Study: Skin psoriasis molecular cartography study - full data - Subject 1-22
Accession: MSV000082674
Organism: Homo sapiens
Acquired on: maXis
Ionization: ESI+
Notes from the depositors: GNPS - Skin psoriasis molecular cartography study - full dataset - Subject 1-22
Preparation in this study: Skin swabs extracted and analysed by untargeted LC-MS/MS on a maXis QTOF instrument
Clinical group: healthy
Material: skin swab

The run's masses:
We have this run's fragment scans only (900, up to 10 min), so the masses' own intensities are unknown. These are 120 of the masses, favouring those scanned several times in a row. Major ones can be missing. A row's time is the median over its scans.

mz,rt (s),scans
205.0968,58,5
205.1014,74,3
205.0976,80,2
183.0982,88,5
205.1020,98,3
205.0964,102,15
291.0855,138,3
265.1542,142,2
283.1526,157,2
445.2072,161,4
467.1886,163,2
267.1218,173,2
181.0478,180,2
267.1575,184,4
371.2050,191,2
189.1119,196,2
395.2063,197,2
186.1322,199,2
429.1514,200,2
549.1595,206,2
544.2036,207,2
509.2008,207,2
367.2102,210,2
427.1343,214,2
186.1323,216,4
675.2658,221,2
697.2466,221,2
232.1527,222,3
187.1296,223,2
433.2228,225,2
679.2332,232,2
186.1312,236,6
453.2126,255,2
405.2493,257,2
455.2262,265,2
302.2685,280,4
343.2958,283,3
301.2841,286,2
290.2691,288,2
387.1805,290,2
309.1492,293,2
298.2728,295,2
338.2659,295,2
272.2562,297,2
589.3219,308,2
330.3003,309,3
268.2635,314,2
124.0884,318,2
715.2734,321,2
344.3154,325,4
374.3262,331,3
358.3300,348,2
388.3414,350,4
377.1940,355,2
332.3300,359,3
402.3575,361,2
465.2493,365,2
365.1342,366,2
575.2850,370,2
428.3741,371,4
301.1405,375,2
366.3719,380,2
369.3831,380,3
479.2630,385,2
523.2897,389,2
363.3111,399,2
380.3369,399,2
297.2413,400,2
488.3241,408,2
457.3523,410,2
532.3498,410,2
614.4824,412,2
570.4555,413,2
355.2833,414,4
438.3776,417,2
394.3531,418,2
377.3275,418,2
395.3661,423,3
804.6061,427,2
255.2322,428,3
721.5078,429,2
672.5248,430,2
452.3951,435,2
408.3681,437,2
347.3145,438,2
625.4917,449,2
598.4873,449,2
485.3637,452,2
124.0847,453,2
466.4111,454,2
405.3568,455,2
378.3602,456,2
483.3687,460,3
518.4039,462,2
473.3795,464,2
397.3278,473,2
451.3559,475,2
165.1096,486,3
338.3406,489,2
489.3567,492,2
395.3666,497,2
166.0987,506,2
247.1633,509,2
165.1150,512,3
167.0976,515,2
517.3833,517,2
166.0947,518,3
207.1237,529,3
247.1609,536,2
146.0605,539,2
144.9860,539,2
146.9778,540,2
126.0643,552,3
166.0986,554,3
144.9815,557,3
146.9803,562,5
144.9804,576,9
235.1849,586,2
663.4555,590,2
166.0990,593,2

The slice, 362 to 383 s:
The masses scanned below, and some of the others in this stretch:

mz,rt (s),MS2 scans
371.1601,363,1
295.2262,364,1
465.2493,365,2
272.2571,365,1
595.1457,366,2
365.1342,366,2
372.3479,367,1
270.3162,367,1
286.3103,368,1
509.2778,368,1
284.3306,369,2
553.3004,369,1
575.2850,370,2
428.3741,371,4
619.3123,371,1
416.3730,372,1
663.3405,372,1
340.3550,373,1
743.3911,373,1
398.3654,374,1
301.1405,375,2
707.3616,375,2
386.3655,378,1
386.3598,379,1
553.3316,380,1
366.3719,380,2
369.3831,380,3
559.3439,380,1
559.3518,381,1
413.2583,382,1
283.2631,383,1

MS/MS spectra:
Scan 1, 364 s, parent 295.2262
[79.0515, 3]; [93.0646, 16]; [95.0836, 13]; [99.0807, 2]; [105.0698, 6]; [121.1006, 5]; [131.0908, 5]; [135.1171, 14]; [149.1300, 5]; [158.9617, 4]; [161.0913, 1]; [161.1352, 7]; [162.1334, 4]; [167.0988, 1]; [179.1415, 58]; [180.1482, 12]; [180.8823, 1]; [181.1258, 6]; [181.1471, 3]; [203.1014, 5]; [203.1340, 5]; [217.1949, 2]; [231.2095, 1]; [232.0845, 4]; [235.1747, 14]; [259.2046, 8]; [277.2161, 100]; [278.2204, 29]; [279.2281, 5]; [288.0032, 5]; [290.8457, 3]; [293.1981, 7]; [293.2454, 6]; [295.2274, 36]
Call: C18H31O3+; most likely C18H30O3 as [M+H]+. No structure assigned.
Peak formulas, by exact mass:
- m/z 295.2274 C18H31O3+ (precursor)
- m/z 277.2161 C18H29O2+ loss of H2O
- m/z 259.2046 C18H27O+ loss of 2 H2O
- m/z 179.1415 C12H19O+
- m/z 135.1171 C10H15+
- m/z 121.1006 C9H13+
- m/z 105.0698 C8H9+

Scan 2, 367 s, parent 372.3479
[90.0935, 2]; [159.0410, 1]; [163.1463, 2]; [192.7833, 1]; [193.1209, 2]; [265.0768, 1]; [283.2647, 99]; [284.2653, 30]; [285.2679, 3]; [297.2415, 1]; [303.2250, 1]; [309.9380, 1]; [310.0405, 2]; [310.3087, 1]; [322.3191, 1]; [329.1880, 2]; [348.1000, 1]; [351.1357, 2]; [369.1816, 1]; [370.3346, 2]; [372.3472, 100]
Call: The ion is C22H46NO3+. This scan alone may not settle the call.
Peak formulas, by exact mass:
- m/z 372.3472 C22H46NO3+ (precursor)
- m/z 283.2647 C18H35O2+ loss of C4H11NO

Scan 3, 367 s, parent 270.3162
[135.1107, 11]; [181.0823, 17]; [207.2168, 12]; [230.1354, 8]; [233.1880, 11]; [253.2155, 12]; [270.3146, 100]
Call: Best ion formula, uncertain: C18H40N+.

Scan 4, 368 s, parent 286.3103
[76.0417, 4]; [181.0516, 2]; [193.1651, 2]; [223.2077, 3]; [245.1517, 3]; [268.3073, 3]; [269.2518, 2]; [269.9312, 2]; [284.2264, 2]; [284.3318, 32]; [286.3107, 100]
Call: The ion is C18H40NO+. This scan alone may not settle the call.

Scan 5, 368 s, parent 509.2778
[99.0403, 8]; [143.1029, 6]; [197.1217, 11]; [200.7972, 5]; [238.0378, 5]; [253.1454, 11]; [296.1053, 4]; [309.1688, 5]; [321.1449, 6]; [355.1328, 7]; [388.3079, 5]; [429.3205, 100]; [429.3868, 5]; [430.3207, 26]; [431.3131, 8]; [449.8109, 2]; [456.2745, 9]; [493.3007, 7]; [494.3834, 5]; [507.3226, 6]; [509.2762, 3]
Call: C22H46NaO9S+; most likely C22H46O9S as [M+Na]+. No structure assigned. This scan alone may not settle the call.
Peak formulas, by exact mass:
- m/z 509.2762 C22H46NaO9S+ (precursor)
- m/z 429.3205 C22H46NaO6+ loss of SO3
- m/z 253.1454 C11H25O4S+
- m/z 99.0403 C3H8NaO2+
Ranked candidates for C22H46O9S [M+Na]+:
- C12-alkyl-5-ethoxy-sulfate, CCCCCCCCCCCCOCCOCCOCCOCCOCCOS(=O)(=O)O (0.31)
- none of these (0.69)

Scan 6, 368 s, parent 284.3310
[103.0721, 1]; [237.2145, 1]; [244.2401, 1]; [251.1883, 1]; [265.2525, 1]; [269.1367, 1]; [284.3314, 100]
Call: Best ion formula, uncertain: C19H42N+.

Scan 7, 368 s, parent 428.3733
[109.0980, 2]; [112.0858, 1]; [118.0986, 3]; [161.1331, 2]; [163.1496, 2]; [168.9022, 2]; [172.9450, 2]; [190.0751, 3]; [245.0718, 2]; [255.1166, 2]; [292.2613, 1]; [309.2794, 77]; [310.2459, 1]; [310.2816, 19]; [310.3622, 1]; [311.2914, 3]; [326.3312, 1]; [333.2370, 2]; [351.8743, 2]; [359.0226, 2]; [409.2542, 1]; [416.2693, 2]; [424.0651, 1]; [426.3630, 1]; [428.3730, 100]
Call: The ion is C25H50NO4+. This scan alone may not settle the call.
Peak formulas, by exact mass:
- m/z 428.3730 C25H50NO4+ (precursor)
- m/z 309.2794 C20H37O2+
Ranked candidates for C25H50NO4 [M]+:
- CCCCCCCCC=CCCCCCCCC(=O)OCC[N+](C)(CCO)CCO (0.10)
- CCCCCCCCCCCCCCCC(CC(=O)OCC[N+](C)(C)C)OC(C)=O (in silico) (0.05)
- none of these (0.85)

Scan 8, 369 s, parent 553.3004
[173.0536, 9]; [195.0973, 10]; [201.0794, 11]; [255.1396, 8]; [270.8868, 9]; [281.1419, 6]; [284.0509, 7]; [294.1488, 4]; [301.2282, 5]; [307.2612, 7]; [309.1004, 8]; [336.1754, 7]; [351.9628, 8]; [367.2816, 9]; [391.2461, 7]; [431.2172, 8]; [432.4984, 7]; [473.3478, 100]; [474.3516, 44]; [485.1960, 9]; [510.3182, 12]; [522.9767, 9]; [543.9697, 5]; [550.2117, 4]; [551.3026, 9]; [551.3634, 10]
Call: [M+Na]+ of C24H50O10S; a weak lead is CCCCCCCCCCCCOCCOCCOCCOCCOCCOCCOS(=O)(=O)O or something close to it. Likely class: Organic sulfuric acids and derivatives. This scan alone may not settle the call.
Peak formulas, by exact mass:
- m/z 473.3478 C24H50NaO7+ loss of SO3
- m/z 307.2612 C18H36NaO2+
- m/z 281.1419 C12H25O5S+

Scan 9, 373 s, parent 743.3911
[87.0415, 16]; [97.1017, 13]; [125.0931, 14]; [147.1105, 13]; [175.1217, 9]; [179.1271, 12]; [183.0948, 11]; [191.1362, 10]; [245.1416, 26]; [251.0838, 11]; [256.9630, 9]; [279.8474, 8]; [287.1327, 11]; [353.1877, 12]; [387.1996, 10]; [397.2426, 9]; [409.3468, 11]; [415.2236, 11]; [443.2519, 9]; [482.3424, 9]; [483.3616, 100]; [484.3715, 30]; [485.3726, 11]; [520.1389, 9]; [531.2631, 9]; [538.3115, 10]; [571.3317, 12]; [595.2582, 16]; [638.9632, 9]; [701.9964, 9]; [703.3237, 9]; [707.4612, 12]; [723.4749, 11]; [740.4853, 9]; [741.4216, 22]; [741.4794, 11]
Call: Best ion formula, uncertain: C34H64O15P+. This scan alone may not settle the call.

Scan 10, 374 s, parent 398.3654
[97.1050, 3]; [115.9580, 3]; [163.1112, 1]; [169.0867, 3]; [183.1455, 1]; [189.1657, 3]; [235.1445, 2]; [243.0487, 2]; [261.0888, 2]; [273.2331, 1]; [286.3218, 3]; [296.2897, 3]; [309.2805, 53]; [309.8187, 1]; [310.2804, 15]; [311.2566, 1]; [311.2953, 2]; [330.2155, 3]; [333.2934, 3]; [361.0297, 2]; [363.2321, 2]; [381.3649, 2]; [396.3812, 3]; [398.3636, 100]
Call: Best ion formula, uncertain: C24H48NO3+. This scan alone may not settle the call.
Peak formulas, by exact mass:
- m/z 398.3636 C24H48NO3+ (precursor)
- m/z 309.2805 C20H37O2+ loss of C4H11NO
- m/z 169.0867 C9H13O3+

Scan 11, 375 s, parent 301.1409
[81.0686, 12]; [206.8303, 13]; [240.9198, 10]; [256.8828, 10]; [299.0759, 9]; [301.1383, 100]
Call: Best ion formula, uncertain: C16H22NaO4+.

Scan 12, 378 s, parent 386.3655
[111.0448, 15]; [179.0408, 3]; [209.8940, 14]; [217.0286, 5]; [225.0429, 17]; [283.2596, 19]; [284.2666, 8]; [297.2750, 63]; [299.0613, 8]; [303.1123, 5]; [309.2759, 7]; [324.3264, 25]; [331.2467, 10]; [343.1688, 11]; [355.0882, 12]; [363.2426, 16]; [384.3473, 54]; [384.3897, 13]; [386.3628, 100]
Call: Best ion formula, uncertain: C23H48NO3+. This scan alone may not settle the call.

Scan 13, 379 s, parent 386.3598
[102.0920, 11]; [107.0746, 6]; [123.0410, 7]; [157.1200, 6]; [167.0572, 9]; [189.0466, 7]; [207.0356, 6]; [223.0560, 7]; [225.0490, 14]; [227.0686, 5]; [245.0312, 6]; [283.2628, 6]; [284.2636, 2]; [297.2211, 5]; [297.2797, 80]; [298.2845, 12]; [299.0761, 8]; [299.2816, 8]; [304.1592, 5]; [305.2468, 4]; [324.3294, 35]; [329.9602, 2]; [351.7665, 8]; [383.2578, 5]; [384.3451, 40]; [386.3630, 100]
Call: Best ion formula, uncertain: C23H48NO3+. This scan alone may not settle the call.

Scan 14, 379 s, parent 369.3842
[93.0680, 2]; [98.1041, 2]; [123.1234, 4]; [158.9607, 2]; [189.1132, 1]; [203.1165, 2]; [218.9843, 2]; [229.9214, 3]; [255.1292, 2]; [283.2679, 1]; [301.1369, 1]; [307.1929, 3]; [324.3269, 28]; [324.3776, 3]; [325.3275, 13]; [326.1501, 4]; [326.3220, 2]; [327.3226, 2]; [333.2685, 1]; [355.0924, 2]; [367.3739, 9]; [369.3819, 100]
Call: C23H49N2O+; most likely C23H48N2O as [M+H]+. No structure assigned.

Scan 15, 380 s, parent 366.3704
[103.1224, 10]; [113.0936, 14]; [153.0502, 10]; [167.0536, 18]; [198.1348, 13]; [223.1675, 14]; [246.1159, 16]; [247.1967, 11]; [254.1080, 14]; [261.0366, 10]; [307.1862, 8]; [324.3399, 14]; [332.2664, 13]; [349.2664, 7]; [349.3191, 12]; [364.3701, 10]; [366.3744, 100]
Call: Best ion formula, uncertain: C24H48NO+. This scan alone may not settle the call. Much of the strong signal is not assigned to this ion.

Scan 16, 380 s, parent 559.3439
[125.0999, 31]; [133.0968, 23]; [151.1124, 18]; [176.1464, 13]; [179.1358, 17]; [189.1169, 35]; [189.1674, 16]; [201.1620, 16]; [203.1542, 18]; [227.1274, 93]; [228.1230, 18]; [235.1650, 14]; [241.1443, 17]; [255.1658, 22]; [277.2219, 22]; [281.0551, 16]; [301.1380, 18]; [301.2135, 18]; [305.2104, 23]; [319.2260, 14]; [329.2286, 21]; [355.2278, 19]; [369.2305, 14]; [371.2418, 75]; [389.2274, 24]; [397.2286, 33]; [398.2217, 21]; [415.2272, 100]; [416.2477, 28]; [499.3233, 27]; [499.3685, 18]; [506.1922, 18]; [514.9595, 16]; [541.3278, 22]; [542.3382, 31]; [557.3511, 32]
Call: Best ion formula, uncertain: C29H51O10+. This scan alone may not settle the call. Much of the strong signal is not assigned to this ion.

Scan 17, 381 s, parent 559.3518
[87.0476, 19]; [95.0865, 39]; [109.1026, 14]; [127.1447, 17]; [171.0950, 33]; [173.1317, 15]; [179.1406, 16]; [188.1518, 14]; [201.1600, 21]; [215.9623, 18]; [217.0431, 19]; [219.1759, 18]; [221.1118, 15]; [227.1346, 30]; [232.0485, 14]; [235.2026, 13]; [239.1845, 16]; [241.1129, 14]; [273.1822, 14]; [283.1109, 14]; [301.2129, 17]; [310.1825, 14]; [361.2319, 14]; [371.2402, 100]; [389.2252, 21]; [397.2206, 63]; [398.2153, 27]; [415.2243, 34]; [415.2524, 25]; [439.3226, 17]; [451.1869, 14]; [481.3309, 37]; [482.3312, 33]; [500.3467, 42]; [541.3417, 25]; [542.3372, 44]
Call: Best ion formula, uncertain: C29H51O10+. This scan alone may not settle the call. Much of the strong signal is not assigned to this ion.

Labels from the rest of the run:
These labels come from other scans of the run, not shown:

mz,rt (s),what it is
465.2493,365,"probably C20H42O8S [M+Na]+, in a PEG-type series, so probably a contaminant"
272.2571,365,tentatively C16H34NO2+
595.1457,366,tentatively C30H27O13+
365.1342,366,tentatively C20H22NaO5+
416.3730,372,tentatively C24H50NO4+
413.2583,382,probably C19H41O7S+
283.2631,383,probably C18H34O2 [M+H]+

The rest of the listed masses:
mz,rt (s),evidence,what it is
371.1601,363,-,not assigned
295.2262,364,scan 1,probably C18H30O3 [M+H]+
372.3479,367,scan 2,probably C22H46NO3+
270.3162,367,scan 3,tentatively C18H40N+
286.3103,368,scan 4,probably C18H40NO+
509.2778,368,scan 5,"probably C22H46O9S [M+Na]+, in a PEG-type series, so probably a contaminant"
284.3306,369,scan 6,tentatively C19H42N+
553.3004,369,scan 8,"tentatively CCCCCCCCCCCCOCCOCCOCCOCCOCCOCCOS(=O)(=O)O or an isomer, C24H50O10S [M+Na]+, usually a lab contaminant"
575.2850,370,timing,"probably [M+2Na-H]+ of the molecule that gives 553.3004 (tentatively CCCCCCCCCCCCOCCOCCOCCOCCOCCOCCOS(=O)(=O)O or an isomer), usually a lab contaminant"
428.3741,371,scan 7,probably C25H50NO4+
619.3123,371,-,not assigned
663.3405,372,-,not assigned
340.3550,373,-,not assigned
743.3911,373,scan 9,tentatively C34H64O15P+
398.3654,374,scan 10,tentatively C24H48NO3+
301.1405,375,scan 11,tentatively C16H22NaO4+
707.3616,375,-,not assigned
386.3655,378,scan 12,tentatively C23H48NO3+
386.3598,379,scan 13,tentatively C23H48NO3+
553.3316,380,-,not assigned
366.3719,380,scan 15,tentatively C24H48NO+ (the spectrum may be mixed)
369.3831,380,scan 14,probably C23H48N2O [M+H]+
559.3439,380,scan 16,tentatively C29H51O10+ (the spectrum may be mixed)
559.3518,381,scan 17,tentatively C29H51O10+ (the spectrum may be mixed)

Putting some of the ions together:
- At 369 s, 2 masses probably come from one molecule, tentatively CCCCCCCCCCCCOCCOCCOCCOCCOCCOCCOS(=O)(=O)O or an isomer (C24H50O10S), usually a lab contaminant: 553.3004 [M+Na]+ and 575.2850 [M+2Na-H]+.